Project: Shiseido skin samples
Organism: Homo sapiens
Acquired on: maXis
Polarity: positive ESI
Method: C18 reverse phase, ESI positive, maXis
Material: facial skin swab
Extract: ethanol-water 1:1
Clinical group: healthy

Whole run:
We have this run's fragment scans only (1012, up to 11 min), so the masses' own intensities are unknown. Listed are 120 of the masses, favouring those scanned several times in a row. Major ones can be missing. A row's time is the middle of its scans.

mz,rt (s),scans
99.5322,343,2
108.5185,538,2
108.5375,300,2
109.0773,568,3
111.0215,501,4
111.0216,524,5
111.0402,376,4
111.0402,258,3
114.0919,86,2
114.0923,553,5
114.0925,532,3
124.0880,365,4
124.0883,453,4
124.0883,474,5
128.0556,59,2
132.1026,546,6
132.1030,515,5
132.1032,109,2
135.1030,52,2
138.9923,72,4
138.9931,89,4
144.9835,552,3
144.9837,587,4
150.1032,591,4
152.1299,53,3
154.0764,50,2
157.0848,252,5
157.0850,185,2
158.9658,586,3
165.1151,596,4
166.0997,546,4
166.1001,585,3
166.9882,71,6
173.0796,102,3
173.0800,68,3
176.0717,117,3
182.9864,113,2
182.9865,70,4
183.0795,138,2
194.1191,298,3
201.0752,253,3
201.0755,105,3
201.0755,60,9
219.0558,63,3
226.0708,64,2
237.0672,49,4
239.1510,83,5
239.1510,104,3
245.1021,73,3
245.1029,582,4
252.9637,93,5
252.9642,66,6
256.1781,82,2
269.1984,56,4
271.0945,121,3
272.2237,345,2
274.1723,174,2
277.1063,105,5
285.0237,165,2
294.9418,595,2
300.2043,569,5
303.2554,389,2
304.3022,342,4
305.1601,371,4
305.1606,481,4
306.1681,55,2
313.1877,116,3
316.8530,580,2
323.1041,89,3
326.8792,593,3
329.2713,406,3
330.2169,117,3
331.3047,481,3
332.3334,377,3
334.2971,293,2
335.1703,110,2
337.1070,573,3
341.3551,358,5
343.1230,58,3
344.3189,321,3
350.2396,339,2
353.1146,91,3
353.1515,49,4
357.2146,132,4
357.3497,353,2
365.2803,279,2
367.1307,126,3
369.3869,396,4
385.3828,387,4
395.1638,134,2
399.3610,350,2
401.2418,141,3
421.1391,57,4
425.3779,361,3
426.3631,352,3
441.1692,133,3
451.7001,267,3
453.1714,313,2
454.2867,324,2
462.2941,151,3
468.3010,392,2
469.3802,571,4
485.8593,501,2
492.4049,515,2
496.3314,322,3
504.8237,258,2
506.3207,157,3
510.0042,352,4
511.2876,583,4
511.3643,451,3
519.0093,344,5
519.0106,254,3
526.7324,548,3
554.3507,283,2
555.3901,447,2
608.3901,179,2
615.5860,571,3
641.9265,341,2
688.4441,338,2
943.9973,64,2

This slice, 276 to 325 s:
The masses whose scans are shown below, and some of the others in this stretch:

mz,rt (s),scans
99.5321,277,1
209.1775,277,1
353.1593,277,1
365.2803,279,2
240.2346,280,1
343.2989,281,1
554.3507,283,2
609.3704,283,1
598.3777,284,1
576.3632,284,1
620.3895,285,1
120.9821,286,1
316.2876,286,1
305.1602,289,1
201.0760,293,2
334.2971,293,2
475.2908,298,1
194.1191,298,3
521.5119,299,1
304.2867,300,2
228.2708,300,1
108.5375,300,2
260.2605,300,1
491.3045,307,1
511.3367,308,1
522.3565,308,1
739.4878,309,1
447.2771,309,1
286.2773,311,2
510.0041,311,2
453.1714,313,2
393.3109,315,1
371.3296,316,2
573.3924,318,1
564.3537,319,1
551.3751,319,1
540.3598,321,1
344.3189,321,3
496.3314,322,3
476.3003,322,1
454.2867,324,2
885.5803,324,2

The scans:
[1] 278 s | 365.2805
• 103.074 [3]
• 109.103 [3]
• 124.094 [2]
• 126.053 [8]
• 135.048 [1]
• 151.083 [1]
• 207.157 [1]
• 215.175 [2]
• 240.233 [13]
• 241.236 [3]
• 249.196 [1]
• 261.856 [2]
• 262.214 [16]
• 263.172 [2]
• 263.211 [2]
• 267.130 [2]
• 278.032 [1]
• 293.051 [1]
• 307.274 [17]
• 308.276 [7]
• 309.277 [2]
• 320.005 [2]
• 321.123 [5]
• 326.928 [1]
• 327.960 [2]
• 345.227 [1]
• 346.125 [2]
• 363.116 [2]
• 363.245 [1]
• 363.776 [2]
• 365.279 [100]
Lauramidopropyl betaine, CCCCCCCCCCCC(=O)NCCC[N+](C)(C)CC(=O)[O-] or a close isomer (C19H38N2O3, [M+Na]+).
Annotated peaks:
103.074 = C5H11O2+
109.103 = C8H13+
126.053 = C4H9NNaO2+
151.083 = C6H12N2NaO+
240.233 = C15H30NO+
249.196 = C13H26N2NaO+
263.172 = C13H24N2NaO2+
365.279 = C19H38N2NaO3+ precursor

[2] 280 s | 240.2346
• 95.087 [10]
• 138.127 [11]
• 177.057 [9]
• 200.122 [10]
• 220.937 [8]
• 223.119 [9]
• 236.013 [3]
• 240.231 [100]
The ion is C15H30NO+. Possibly formed in the source.

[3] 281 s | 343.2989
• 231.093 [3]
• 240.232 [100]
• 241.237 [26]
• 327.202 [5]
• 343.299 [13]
Elutes with scan 1, and together they fit one molecule, C19H38N2O3, as [M+Na]+ there and [M+H]+ here. The ion is then C19H39N2O3+.
Annotated peaks:
240.232 = C15H30NO+
343.299 = C19H39N2O3+ precursor

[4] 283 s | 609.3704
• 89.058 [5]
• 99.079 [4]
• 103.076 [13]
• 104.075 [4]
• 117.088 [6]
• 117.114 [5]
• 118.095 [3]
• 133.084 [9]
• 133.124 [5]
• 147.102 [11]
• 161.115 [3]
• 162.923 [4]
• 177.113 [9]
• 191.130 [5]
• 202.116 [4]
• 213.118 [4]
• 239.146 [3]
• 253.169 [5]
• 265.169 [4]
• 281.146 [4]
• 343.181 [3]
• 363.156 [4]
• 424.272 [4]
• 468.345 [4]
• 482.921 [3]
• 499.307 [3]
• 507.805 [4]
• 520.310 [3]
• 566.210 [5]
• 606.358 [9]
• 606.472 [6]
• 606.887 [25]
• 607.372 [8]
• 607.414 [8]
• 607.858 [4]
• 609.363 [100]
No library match. No confident formula. Small ions: 133.124 C7H17O2+, 117.114 C4H13N4+, 89.058 C4H9O2+. Commonly read as 89.058 (polyethylene glycol unit), though other structures fit.

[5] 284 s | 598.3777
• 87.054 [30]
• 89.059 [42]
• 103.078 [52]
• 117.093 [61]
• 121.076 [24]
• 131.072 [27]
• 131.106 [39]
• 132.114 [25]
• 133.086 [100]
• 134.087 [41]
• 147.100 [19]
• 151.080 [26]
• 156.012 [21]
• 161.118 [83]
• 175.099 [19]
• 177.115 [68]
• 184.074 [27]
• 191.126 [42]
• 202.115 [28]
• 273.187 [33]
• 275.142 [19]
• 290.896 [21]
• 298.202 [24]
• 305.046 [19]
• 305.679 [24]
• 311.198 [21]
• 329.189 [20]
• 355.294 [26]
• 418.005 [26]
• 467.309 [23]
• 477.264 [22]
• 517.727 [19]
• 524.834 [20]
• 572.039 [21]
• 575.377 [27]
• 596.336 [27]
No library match. No confident formula. Small ions: 132.114 C5H14N3O+, 89.059 C4H9O2+, 87.054 C3H7N2O+. Commonly read as 89.059 (polyethylene glycol unit), though other structures fit.

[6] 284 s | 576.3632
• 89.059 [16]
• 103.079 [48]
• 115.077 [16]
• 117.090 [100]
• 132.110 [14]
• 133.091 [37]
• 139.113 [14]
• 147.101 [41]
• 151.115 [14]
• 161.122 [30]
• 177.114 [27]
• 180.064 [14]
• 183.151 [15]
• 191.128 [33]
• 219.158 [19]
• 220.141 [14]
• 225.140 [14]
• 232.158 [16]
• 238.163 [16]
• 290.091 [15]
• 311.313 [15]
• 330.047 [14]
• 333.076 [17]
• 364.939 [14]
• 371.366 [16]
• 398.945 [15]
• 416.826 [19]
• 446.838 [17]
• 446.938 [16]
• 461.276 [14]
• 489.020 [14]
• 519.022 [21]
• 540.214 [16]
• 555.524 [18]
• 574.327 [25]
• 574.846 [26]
Best ion formula, uncertain: C25H54NO13+. This scan alone may not settle the call. Some main peaks are unassigned, so the spectrum may be mixed.

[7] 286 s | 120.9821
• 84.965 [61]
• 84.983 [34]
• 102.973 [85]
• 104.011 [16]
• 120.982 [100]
Likely inorganic or metal-containing ion. This scan alone may not settle the call.

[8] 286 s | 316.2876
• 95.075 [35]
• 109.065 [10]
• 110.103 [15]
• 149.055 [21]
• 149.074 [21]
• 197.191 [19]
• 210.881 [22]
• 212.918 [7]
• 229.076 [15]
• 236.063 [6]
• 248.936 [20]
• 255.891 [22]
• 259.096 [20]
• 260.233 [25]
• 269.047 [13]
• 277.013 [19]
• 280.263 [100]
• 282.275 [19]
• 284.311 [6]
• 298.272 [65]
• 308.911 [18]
The ion is C18H38NO3+. This scan alone may not settle the call. Some main peaks are unassigned, so the spectrum may be mixed.

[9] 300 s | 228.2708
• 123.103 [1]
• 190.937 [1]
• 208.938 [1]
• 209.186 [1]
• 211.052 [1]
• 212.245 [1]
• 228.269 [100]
Best ion formula, uncertain: C15H34N+. This scan alone may not settle the call.

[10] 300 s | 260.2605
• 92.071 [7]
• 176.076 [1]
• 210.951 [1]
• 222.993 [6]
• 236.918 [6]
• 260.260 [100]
Best ion formula, uncertain: C15H34NO2+.

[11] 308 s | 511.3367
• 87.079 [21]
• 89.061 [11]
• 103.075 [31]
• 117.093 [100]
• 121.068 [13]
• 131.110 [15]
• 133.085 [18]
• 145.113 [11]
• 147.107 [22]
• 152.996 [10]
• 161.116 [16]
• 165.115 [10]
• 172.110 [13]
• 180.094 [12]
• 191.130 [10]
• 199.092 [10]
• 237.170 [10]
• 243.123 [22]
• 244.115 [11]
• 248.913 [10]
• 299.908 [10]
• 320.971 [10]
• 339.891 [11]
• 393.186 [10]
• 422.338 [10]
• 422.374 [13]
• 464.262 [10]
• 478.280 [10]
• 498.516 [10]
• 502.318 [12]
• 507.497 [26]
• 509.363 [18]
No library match. No confident formula. Small ions: 117.093 C6H13O2+, 89.061 C4H9O2+.

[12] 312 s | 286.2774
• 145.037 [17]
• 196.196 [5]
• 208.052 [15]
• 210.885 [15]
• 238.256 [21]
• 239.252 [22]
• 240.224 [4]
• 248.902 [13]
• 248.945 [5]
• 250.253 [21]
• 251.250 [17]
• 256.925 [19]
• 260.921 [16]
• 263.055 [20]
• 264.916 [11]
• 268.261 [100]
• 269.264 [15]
The ion is C17H36NO2+. This scan alone may not settle the call. Some main peaks are unassigned, so the spectrum may be mixed.

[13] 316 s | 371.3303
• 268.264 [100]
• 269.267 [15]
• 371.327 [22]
Best ion formula, uncertain: C21H43N2O3+.
Annotated peaks:
268.264 = C17H34NO+
371.327 = C21H43N2O3+ precursor

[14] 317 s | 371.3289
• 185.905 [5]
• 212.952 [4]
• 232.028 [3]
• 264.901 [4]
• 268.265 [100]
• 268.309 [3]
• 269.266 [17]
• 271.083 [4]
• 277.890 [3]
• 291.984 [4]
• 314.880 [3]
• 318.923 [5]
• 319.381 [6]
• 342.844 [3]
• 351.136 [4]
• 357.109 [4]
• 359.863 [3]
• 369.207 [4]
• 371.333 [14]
Best ion formula, uncertain: C21H43N2O3+. This scan alone may not settle the call.
Annotated peaks:
268.265 = C17H34NO+

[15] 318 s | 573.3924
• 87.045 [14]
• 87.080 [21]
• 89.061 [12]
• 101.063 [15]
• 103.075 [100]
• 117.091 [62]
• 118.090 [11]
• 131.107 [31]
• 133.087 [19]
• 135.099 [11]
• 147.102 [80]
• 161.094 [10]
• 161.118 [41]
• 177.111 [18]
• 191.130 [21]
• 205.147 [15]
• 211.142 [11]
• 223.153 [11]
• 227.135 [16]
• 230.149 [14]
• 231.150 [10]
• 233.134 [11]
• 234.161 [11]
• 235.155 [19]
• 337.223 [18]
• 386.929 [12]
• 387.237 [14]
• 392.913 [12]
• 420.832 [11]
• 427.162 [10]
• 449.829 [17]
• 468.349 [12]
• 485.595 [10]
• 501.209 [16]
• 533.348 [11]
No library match. No confident formula. Small ions: 89.061 C4H9O2+, 87.045 C4H7O2+.

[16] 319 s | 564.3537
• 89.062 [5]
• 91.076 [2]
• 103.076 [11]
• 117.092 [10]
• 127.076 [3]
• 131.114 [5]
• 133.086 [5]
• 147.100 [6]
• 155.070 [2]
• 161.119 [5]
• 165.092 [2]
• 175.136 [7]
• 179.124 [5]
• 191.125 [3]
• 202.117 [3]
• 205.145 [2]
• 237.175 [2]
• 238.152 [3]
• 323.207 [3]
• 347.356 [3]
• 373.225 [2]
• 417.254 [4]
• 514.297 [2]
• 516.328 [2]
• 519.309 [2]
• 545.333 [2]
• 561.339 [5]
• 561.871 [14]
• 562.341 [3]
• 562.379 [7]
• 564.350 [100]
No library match. No confident formula. Small ions: 91.076 C4H11O2+, 89.062 C4H9O2+. Commonly read as 89.062 (polyethylene glycol unit), though other structures fit.

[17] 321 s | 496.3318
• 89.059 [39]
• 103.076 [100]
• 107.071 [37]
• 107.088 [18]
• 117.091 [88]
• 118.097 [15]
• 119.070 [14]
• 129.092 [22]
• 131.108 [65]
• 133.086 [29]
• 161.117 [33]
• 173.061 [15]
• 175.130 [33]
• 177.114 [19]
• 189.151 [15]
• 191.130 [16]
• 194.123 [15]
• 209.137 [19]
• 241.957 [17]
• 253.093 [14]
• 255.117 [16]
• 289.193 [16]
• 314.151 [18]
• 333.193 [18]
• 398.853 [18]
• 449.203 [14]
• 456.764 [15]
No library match. No confident formula. Small ions: 131.108 C7H15O2+, 107.088 C8H11+, 89.059 C4H9O2+. Commonly read as 89.059 (polyethylene glycol unit), though other structures fit.

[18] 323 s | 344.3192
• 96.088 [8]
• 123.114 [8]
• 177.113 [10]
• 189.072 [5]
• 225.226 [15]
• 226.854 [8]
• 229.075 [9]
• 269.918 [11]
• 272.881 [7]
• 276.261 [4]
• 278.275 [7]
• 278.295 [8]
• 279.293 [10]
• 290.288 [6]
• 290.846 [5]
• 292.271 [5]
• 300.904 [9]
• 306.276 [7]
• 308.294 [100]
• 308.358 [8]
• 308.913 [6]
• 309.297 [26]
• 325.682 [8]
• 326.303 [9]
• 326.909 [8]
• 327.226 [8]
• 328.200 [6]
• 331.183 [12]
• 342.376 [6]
Best ion formula, uncertain: C20H42NO3+.
Annotated peaks:
290.288 = C20H36N+ loss of 3 H2O
308.294 = C20H38NO+ loss of 2 H2O
326.303 = C20H40NO2+ loss of H2O

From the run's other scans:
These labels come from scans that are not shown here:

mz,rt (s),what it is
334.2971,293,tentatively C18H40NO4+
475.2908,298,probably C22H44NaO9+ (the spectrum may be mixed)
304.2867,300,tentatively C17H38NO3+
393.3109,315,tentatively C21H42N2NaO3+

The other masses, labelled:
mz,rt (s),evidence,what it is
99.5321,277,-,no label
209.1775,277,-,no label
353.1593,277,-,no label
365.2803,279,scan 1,"Lauramidopropyl betaine or an isomer, C19H38N2O3 [M+Na]+, usually a lab contaminant"
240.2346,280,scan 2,probably C15H30NO+
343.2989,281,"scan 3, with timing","probably [M+H]+ of the molecule that gives 365.2803 (Lauramidopropyl betaine or an isomer), usually a lab contaminant"
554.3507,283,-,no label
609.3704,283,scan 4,no label
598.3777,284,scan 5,no label
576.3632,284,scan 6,tentatively C25H54NO13+ (the spectrum may be mixed)
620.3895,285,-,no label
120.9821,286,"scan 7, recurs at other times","probably an inorganic or metal-containing ion (perhaps background, or a peak's tail)"
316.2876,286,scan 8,probably C18H38NO3+ (the spectrum may be mixed)
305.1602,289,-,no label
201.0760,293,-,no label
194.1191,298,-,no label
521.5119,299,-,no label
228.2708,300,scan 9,tentatively C15H34N+
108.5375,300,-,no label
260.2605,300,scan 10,tentatively C15H34NO2+
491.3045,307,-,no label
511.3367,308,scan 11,no label
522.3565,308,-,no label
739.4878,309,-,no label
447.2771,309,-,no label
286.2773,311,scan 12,probably C17H36NO2+ (the spectrum may be mixed)
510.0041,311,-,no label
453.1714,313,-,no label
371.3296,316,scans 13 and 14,tentatively C21H43N2O3+
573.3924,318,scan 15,no label
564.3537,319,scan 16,no label
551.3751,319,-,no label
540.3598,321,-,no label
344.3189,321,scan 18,tentatively C20H42NO3+
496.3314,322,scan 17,no label
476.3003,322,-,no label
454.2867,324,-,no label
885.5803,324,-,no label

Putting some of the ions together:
- At 279 s, 2 masses probably come from one molecule, Lauramidopropyl betaine or an isomer (C19H38N2O3), usually a lab contaminant: 365.2803 [M+Na]+ and 343.2989 [M+H]+.